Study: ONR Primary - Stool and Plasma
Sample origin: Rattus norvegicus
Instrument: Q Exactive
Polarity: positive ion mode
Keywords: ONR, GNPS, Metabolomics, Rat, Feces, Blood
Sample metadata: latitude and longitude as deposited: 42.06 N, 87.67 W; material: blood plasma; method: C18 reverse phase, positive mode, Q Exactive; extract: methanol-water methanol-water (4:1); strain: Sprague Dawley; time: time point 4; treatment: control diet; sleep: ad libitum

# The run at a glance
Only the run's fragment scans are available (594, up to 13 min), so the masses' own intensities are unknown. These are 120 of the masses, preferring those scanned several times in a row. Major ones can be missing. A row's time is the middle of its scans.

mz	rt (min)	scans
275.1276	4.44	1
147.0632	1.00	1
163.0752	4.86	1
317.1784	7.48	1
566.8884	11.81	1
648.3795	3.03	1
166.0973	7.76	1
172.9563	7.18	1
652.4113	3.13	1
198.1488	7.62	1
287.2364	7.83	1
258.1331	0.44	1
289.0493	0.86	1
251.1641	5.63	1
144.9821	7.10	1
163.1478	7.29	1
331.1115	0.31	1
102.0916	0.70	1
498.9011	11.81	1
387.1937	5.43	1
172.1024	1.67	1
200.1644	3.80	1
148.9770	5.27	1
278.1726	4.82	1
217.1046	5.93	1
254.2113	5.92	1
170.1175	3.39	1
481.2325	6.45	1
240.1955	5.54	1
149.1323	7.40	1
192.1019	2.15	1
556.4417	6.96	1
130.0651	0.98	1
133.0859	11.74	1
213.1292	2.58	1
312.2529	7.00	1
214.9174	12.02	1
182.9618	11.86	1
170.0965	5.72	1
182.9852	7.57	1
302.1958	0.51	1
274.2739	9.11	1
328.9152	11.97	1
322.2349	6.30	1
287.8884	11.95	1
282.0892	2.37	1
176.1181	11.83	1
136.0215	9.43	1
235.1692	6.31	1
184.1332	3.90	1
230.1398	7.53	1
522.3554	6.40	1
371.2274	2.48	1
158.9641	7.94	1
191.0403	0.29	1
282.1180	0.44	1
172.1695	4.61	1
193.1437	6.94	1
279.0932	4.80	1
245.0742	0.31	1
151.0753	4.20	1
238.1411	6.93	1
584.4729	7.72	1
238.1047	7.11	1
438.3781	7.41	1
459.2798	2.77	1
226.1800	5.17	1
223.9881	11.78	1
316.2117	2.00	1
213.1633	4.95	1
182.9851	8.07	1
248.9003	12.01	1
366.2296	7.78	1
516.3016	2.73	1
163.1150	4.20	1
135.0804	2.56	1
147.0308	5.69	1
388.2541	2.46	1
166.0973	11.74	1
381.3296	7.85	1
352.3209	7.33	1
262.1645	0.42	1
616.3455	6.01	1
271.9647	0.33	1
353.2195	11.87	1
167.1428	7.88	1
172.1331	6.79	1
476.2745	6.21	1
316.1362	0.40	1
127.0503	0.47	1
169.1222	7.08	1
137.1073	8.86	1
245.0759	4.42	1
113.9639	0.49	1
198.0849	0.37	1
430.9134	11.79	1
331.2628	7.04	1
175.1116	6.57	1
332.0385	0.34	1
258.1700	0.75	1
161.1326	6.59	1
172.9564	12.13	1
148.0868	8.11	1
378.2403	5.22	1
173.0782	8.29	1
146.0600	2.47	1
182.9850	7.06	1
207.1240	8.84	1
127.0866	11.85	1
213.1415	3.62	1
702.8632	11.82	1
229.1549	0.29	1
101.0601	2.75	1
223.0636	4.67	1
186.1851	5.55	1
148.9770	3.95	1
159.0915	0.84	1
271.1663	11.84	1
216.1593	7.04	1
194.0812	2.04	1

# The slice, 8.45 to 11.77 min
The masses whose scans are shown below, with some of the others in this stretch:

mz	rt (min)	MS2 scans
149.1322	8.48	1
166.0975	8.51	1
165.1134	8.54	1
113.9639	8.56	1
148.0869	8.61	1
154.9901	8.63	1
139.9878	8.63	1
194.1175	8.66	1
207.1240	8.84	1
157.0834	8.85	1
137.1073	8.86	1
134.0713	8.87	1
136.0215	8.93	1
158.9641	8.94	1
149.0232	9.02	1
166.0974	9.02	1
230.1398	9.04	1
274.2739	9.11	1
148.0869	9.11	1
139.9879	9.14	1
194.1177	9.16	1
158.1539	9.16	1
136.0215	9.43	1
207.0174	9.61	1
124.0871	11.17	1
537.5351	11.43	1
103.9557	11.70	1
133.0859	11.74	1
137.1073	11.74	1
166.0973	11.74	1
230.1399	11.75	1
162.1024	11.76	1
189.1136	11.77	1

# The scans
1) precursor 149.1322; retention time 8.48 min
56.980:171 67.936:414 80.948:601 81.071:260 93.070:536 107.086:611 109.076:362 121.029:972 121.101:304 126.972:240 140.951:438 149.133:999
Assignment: Tentative composition C11H17+.

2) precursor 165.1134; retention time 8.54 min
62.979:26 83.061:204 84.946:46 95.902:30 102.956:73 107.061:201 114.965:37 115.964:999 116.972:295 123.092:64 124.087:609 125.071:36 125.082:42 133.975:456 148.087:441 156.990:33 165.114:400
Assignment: Tentative composition C8H13N4+.

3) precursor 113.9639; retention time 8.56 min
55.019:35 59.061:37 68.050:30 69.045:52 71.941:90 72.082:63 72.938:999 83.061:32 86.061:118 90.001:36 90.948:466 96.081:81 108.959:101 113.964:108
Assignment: Probably not a sample metabolite as such: iron adduct ion, FeC2H4NO+. Estimated probability 0.97.

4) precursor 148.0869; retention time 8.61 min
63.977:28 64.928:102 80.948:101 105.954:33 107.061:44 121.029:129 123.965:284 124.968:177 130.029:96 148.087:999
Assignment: Tentative composition C8H10N3+.

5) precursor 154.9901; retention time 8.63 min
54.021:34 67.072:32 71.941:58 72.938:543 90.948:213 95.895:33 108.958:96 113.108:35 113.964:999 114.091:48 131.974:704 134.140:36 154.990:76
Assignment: Likely inorganic or metal-containing ion. Estimated probability 0.80.

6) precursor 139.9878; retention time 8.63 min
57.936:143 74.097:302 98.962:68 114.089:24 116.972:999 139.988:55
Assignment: Likely inorganic or metal-containing ion. Estimated probability 0.80.

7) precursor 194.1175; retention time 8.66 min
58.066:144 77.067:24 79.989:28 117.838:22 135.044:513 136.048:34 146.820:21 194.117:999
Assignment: Tentative composition C11H16NO2+. Estimated probability 0.66.
Chance of each structure for C11H16NO2 [M]+: 0.47 (3-carboxyphenyl)methyl-trimethylazanium, C[N+](C)(C)Cc1cccc(C(=O)O)c1; 0.05 (4-carboxyphenyl)methyl-trimethylazanium, C[N+](C)(C)Cc1ccc(C(=O)O)cc1; 0.48 none of these
Assigned peaks: 58.066 = C3H8N+ (loss of C8H8O2); 135.044 = C8H7O2+ (loss of C3H9N); 194.117 = C11H16NO2+ precursor

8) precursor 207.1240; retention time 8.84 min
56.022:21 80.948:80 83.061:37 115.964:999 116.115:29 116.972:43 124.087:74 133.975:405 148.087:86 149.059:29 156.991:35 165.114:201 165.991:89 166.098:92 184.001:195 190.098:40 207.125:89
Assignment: Ion formula C10H15N4O+; adduct and structure open. This scan alone may not settle the call. Much of the strong signal is not assigned to this ion.

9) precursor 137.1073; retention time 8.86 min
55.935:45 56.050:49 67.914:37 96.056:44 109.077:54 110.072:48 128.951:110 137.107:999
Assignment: Tentative composition C8H13N2+. This scan alone may not settle the call.

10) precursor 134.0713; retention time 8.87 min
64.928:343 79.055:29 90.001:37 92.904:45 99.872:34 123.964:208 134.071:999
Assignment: Ion formula C7H8N3+; adduct and structure open.

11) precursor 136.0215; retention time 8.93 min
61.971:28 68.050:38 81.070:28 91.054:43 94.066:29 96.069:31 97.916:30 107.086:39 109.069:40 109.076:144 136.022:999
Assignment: Formula: undetermined. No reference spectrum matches.

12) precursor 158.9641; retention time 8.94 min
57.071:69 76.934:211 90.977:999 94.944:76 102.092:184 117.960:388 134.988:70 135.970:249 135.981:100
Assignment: Likely salt cluster ion. Estimated probability 0.80.

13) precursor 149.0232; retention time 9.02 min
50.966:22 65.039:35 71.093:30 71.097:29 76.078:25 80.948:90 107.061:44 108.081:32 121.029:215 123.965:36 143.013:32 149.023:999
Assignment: Ion formula C8H5O3+; adduct and structure open.

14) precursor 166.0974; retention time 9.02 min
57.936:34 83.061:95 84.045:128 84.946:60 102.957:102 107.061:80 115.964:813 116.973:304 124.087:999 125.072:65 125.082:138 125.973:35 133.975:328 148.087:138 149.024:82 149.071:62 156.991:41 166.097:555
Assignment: Ion formula C8H12N3O+; adduct and structure open. This scan alone may not settle the call.

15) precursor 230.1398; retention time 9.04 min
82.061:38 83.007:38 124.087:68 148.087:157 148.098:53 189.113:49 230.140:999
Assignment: Ion formula C12H16N5+; adduct and structure open. This scan alone may not settle the call. Estimated probability 0.93.
Assigned peaks: 124.087 = C6H10N3+ (loss of C6H6N2); 148.087 = C8H10N3+ (loss of C4H6N2); 230.140 = C12H16N5+ precursor

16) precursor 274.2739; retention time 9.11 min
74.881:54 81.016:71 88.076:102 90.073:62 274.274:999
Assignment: Ion formula C16H36NO2+; adduct and structure open.

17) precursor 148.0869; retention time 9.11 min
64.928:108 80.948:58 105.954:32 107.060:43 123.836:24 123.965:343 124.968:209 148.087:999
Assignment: Tentative composition C8H10N3+.

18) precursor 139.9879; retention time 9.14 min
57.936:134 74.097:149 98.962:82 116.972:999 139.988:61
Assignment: Probably not a sample metabolite as such: nickel adduct ion, NiC4H6N2+. Estimated probability 0.60.

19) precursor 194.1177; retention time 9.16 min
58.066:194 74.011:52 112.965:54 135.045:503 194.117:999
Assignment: Likely formula C11H15NO2 ([M+H]+, ion C11H16NO2+). Estimated probability 0.87.
Chance of each structure for C11H15NO2 [M+H]+: 0.12 1,3-Benzodioxolylbutanamine, CCC(N)Cc1ccc2c(c1)OCO2; 0.88 none of these
Assigned peaks: 58.066 = C3H8N+ (loss of C8H8O2); 135.045 = C8H7O2+ (loss of C3H9N); 194.117 = C11H16NO2+ precursor

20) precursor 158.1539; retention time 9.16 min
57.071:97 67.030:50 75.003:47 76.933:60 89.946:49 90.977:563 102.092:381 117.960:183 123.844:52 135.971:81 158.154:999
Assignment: Likely formula C9H19NO ([M+H]+, ion C9H20NO+).

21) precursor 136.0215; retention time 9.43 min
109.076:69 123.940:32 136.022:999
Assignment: Tentative composition C7H6NS+. This scan alone may not settle the call.

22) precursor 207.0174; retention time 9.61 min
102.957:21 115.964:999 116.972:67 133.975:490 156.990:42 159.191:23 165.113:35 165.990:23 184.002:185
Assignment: Likely inorganic or metal-containing ion. This scan alone may not settle the call. Estimated probability 0.78.

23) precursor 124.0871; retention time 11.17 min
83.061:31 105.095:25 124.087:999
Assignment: Ion formula C6H10N3+; adduct and structure open. This scan alone may not settle the call. Estimated probability 0.97.
Assigned peaks: 83.061 = C4H7N2+ (loss of C2H3N); 124.087 = C6H10N3+ precursor

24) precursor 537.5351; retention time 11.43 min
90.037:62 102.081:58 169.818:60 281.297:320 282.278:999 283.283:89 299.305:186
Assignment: Tentative composition C34H69N2O2+. This scan alone may not settle the call.

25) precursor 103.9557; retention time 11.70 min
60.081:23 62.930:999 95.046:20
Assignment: Likely inorganic or metal-containing ion. This scan alone may not settle the call. Estimated probability 0.76.

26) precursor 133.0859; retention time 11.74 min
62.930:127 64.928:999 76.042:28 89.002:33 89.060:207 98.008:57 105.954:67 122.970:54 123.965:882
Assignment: Tentative composition C6H13O3+. Much of the strong signal is not assigned to this ion.

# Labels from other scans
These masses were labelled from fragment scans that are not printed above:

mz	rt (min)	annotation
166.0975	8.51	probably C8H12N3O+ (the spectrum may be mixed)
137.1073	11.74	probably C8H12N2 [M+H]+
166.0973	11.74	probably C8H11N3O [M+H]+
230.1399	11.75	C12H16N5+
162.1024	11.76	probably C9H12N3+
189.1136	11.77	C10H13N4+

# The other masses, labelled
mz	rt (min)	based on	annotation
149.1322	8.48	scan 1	tentatively C11H17+
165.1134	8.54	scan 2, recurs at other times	tentatively C8H13N4+ (perhaps background, or a peak's tail)
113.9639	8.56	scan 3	probably an iron adduct ion
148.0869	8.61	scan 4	tentatively C8H10N3+
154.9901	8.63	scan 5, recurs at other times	probably an inorganic or metal-containing ion (perhaps background, or a peak's tail)
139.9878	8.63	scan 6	probably an inorganic or metal-containing ion
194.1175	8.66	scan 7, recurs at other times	tentatively C11H16NO2+ (perhaps background, or a peak's tail)
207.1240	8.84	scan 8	probably C10H15N4O+ (the spectrum may be mixed)
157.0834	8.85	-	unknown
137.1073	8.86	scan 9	tentatively C8H13N2+
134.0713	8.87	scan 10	probably C7H8N3+
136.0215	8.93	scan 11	unknown
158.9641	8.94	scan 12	probably a salt cluster ion
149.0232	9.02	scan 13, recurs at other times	probably C8H5O3+ (perhaps background, or a peak's tail)
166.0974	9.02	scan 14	probably C8H12N3O+
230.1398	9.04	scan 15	probably C12H16N5+
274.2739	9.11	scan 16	probably C16H36NO2+
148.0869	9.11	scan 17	tentatively C8H10N3+
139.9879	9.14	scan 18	probably a nickel adduct ion
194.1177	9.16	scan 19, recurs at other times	probably C11H15NO2 [M+H]+ (perhaps background, or a peak's tail)
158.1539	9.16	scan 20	probably C9H19NO [M+H]+
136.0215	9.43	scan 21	tentatively C7H6NS+
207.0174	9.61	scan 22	probably an inorganic or metal-containing ion
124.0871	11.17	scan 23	probably C6H10N3+
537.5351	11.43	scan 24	tentatively C34H69N2O2+
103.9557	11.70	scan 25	probably an inorganic or metal-containing ion
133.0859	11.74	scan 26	tentatively C6H13O3+ (the spectrum may be mixed)